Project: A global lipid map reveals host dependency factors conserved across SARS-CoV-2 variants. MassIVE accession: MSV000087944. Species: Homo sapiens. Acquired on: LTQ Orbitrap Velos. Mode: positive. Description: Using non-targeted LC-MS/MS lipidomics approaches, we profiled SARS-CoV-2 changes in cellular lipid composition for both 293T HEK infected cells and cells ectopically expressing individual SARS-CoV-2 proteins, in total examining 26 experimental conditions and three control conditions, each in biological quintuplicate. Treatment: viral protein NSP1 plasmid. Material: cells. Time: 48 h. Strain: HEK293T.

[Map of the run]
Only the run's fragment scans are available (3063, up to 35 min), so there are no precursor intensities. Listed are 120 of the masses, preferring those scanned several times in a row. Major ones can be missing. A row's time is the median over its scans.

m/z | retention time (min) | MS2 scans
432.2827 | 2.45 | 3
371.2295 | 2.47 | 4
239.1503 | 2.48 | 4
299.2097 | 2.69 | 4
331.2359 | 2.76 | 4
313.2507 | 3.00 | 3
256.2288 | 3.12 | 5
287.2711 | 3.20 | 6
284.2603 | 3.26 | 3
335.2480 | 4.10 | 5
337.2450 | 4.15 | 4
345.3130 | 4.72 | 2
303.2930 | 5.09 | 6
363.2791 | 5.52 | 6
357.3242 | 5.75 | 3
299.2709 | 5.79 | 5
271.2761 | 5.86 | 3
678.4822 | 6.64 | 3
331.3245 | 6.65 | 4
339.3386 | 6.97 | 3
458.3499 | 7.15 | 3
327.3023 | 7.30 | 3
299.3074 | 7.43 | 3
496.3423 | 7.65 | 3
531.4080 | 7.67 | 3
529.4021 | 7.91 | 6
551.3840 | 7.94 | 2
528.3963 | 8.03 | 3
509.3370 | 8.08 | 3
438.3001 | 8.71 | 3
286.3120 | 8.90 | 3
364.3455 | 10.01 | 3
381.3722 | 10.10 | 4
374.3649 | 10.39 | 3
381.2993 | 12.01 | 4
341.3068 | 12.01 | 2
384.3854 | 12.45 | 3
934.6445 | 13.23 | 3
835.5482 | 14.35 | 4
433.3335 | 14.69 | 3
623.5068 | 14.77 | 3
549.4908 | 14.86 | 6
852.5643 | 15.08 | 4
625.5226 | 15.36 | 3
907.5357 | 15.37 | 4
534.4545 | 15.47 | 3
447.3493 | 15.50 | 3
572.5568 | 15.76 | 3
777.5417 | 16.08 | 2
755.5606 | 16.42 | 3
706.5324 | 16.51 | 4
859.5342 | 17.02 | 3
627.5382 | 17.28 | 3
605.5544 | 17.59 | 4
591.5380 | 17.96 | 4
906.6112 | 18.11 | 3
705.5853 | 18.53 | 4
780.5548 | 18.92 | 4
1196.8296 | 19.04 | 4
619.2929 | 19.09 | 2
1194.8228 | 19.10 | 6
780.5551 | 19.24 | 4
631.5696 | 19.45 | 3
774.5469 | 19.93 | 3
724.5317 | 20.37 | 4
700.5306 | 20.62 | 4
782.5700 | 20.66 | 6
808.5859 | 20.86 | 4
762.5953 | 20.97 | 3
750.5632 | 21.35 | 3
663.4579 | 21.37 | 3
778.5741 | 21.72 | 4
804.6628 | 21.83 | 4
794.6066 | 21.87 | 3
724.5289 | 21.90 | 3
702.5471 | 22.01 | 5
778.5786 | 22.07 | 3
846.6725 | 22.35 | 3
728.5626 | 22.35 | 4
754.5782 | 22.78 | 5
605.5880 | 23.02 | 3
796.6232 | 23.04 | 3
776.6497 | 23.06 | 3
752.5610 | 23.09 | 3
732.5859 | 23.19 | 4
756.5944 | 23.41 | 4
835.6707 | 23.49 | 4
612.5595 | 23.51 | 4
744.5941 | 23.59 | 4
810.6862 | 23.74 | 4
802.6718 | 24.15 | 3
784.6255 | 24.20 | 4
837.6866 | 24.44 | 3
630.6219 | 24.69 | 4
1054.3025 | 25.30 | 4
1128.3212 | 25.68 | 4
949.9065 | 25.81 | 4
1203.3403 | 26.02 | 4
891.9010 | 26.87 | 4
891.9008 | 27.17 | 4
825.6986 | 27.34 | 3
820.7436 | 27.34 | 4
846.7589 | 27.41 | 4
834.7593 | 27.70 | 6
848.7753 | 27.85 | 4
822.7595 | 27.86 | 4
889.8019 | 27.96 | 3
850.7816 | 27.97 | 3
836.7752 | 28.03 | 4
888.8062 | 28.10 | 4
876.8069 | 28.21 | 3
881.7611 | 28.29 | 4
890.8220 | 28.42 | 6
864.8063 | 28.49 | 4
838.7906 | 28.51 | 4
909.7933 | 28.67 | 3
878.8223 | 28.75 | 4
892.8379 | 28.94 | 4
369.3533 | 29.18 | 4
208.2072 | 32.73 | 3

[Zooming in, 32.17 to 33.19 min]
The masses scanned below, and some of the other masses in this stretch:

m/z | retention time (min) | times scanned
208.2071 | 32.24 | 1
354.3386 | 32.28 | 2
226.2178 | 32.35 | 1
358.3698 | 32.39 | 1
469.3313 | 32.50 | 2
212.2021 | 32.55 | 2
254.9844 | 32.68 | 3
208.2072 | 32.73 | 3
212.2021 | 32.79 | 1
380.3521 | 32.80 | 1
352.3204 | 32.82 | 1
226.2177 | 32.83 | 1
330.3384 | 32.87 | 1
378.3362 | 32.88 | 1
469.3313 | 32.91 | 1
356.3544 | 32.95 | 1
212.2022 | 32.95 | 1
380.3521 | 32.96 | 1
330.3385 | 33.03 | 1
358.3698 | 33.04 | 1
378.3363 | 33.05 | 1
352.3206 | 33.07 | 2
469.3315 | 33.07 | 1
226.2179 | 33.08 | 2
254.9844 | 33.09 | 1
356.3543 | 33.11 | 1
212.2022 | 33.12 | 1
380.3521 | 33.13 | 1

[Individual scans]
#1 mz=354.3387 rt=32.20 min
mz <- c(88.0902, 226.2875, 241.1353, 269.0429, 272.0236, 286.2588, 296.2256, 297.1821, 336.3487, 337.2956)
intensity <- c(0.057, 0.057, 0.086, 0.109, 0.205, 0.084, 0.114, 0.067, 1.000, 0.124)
Ion formula probably C22H44NO2+. This scan alone may not settle the call. Some main peaks are unassigned, so the spectrum may be mixed.

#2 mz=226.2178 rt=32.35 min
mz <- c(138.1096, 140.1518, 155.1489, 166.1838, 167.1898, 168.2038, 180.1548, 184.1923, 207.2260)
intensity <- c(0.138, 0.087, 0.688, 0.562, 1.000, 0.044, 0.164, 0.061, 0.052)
Ion formula probably C14H28NO+. This scan alone may not settle the call. Some main peaks are unassigned, so the spectrum may be mixed.

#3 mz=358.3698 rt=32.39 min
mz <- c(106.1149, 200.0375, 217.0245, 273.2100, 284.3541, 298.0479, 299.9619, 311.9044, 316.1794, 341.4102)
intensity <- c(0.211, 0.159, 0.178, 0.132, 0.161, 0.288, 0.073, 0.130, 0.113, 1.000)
Ion formula probably C22H48NO2+.

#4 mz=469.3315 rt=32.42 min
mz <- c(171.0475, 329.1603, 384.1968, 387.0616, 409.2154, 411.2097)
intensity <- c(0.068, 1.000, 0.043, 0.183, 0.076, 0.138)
Ion formula probably C28H46NaO4+. This scan alone may not settle the call. Some main peaks are unassigned, so the spectrum may be mixed.

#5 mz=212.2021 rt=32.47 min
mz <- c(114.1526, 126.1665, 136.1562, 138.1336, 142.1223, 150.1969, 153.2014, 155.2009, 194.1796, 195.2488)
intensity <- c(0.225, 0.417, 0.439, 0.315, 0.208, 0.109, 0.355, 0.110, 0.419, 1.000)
Ion formula probably C13H26NO+. Some main peaks are unassigned, so the spectrum may be mixed.

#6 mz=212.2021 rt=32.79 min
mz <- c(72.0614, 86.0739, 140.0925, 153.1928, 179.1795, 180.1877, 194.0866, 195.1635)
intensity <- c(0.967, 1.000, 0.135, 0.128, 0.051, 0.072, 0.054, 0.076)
Ion formula probably C13H26NO+. This scan alone may not settle the call. Some main peaks are unassigned, so the spectrum may be mixed.

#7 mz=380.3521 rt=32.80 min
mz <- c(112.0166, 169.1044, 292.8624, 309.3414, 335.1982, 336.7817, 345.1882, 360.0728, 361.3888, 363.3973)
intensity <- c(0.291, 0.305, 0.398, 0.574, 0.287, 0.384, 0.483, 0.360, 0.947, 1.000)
Ion formula probably C22H47NNaO2+. Another ion of the same compound would help confirm this.

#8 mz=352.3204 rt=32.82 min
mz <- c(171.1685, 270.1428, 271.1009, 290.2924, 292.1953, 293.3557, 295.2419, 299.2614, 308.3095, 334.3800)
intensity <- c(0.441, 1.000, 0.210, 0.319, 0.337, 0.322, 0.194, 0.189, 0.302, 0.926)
Ion formula probably C20H43NNaO2+. Another ion of the same compound would help confirm this. Some main peaks are unassigned, so the spectrum may be mixed.

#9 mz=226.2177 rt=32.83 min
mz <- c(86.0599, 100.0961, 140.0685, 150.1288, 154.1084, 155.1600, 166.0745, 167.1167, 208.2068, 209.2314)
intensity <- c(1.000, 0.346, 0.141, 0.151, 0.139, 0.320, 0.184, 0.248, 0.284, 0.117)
Ion C14H28NO+, likely [M+H]+ of C14H27NO; structure open. Some main peaks are unassigned, so the spectrum may be mixed.

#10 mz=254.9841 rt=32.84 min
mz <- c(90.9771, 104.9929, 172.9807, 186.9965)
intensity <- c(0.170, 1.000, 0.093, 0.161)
Probably not a sample metabolite as such: salt cluster ion, C5H7O6Na4+. (p = 0.97)

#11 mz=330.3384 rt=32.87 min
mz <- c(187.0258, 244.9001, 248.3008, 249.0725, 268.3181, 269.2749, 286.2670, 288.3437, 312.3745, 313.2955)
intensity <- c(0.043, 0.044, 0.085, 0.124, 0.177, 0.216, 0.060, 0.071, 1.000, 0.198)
Ion formula probably C20H44NO2+. Some main peaks are unassigned, so the spectrum may be mixed.

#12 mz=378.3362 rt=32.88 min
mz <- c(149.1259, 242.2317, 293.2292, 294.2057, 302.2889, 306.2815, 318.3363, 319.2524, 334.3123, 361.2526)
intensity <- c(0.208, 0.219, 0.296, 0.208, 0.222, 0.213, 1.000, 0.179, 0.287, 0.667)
Ion formula probably C22H45NNaO2+. Another ion of the same compound would help confirm this.

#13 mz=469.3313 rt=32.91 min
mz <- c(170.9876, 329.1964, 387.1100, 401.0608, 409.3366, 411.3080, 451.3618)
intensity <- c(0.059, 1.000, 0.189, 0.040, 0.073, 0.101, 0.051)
Ion formula probably C28H46NaO4+. This scan alone may not settle the call. Some main peaks are unassigned, so the spectrum may be mixed.

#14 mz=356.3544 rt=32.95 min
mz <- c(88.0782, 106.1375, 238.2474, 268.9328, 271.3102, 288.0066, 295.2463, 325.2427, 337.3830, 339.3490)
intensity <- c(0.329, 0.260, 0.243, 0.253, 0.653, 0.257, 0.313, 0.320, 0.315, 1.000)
Ion formula probably C22H46NO2+. Some main peaks are unassigned, so the spectrum may be mixed.

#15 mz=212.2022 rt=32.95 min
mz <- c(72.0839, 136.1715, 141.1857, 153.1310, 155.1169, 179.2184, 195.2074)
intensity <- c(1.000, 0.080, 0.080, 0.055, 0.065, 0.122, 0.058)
Ion formula probably C13H26NO+. Some main peaks are unassigned, so the spectrum may be mixed.

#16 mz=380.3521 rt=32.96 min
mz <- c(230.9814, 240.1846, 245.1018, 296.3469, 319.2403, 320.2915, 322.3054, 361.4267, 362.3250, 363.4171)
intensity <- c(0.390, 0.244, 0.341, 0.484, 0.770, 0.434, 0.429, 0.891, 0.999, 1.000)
The ion is C22H47NNaO2+. Another ion of the same compound would help confirm this. Some main peaks are unassigned, so the spectrum may be mixed.

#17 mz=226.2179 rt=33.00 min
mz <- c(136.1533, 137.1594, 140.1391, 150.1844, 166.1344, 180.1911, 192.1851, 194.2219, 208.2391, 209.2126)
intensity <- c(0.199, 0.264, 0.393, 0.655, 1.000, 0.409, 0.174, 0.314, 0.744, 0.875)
Ion formula probably C14H28NO+. This scan alone may not settle the call. Some main peaks are unassigned, so the spectrum may be mixed.

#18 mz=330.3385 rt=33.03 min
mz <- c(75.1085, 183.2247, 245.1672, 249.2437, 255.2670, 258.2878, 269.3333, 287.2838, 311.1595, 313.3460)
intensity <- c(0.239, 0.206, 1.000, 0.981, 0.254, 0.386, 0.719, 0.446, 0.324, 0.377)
Ion formula probably C20H44NO2+. Some main peaks are unassigned, so the spectrum may be mixed.

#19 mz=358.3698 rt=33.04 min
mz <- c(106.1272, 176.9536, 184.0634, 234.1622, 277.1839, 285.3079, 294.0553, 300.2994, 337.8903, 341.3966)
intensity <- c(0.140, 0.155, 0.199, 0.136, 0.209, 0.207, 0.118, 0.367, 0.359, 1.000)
Ion formula probably C22H48NO2+.

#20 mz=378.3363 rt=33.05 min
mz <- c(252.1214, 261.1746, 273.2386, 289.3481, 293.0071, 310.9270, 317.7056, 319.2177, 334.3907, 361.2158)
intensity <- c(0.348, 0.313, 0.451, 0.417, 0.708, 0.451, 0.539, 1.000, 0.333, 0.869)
Ion formula probably C22H45NNaO2+. Another ion of the same compound would help confirm this. Some main peaks are unassigned, so the spectrum may be mixed.

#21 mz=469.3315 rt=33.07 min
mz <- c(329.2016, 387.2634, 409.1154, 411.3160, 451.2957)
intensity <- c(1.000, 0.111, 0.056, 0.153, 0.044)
Ion formula probably C28H46NaO4+. This scan alone may not settle the call. Some main peaks are unassigned, so the spectrum may be mixed.

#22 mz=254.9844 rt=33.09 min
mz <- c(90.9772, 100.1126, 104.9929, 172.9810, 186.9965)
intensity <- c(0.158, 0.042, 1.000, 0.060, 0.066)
Probably not a sample metabolite as such: salt cluster ion, C5H7O6Na4+. (p = 0.97)

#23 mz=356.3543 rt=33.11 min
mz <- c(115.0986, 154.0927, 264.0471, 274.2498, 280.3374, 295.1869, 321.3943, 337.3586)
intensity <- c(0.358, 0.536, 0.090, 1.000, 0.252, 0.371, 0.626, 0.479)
Ion formula probably C22H46NO2+. Some main peaks are unassigned, so the spectrum may be mixed.

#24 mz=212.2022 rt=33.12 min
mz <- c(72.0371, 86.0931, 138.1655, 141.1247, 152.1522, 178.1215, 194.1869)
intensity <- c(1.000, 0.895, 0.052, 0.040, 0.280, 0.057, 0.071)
Ion formula probably C13H26NO+. This scan alone may not settle the call. Some main peaks are unassigned, so the spectrum may be mixed.

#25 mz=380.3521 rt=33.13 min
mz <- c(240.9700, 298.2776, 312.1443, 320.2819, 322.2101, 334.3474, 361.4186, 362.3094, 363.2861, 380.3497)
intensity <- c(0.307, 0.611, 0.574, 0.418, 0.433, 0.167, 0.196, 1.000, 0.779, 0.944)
Ion formula probably C22H47NNaO2+. Another ion of the same compound would help confirm this. Some main peaks are unassigned, so the spectrum may be mixed.

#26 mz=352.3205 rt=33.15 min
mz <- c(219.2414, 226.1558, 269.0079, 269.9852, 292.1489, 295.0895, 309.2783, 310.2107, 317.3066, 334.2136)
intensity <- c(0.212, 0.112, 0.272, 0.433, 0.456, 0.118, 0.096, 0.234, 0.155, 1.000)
Ion formula probably C20H43NNaO2+. Another ion of the same compound would help confirm this. Some main peaks are unassigned, so the spectrum may be mixed.

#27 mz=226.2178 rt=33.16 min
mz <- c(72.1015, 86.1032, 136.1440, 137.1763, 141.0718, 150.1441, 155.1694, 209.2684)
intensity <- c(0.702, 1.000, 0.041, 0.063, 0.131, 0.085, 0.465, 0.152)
Ion formula probably C14H28NO+. This scan alone may not settle the call. Some main peaks are unassigned, so the spectrum may be mixed.

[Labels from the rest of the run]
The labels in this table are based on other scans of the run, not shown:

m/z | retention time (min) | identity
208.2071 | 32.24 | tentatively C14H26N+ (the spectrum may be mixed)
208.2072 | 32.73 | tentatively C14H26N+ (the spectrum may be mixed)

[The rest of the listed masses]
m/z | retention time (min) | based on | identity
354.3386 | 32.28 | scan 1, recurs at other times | tentatively C22H44NO2+ (the spectrum may be mixed) (perhaps background, or a peak's tail)
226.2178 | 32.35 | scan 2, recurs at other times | tentatively C14H28NO+ (the spectrum may be mixed) (perhaps background, or a peak's tail)
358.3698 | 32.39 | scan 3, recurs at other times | tentatively C22H48NO2+ (perhaps background, or a peak's tail)
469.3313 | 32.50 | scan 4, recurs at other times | tentatively C28H46NaO4+ (the spectrum may be mixed) (perhaps background, or a peak's tail)
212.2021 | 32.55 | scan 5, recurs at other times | tentatively C13H26NO+ (the spectrum may be mixed) (perhaps background, or a peak's tail)
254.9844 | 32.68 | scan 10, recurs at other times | probably a salt cluster ion (perhaps background, or a peak's tail)
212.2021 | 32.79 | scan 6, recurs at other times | tentatively C13H26NO+ (the spectrum may be mixed) (perhaps background, or a peak's tail)
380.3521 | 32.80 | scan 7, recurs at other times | tentatively C22H47NNaO2+ (perhaps background, or a peak's tail)
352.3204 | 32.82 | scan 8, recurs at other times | tentatively C20H43NNaO2+ (the spectrum may be mixed) (perhaps background, or a peak's tail)
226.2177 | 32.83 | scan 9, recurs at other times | probably C14H27NO [M+H]+ (the spectrum may be mixed) (perhaps background, or a peak's tail)
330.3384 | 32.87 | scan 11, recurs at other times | tentatively C20H44NO2+ (the spectrum may be mixed) (perhaps background, or a peak's tail)
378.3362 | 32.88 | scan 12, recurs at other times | tentatively C22H45NNaO2+ (perhaps background, or a peak's tail)
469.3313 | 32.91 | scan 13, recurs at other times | tentatively C28H46NaO4+ (the spectrum may be mixed) (perhaps background, or a peak's tail)
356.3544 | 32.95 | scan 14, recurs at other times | tentatively C22H46NO2+ (the spectrum may be mixed) (perhaps background, or a peak's tail)
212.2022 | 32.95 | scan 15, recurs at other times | tentatively C13H26NO+ (the spectrum may be mixed) (perhaps background, or a peak's tail)
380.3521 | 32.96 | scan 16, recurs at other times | probably C22H47NNaO2+ (the spectrum may be mixed) (perhaps background, or a peak's tail)
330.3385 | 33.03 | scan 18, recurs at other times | tentatively C20H44NO2+ (the spectrum may be mixed) (perhaps background, or a peak's tail)
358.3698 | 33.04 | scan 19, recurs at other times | tentatively C22H48NO2+ (perhaps background, or a peak's tail)
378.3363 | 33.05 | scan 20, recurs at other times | tentatively C22H45NNaO2+ (the spectrum may be mixed) (perhaps background, or a peak's tail)
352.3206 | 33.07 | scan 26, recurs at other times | tentatively C20H43NNaO2+ (the spectrum may be mixed) (perhaps background, or a peak's tail)
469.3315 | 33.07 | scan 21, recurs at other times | tentatively C28H46NaO4+ (the spectrum may be mixed) (perhaps background, or a peak's tail)
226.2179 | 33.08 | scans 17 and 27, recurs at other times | tentatively C14H28NO+ (the spectrum may be mixed) (perhaps background, or a peak's tail)
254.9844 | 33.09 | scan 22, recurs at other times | probably a salt cluster ion (perhaps background, or a peak's tail)
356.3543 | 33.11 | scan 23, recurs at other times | tentatively C22H46NO2+ (the spectrum may be mixed) (perhaps background, or a peak's tail)
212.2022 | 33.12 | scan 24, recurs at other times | tentatively C13H26NO+ (the spectrum may be mixed) (perhaps background, or a peak's tail)
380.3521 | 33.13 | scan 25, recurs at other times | tentatively C22H47NNaO2+ (the spectrum may be mixed) (perhaps background, or a peak's tail)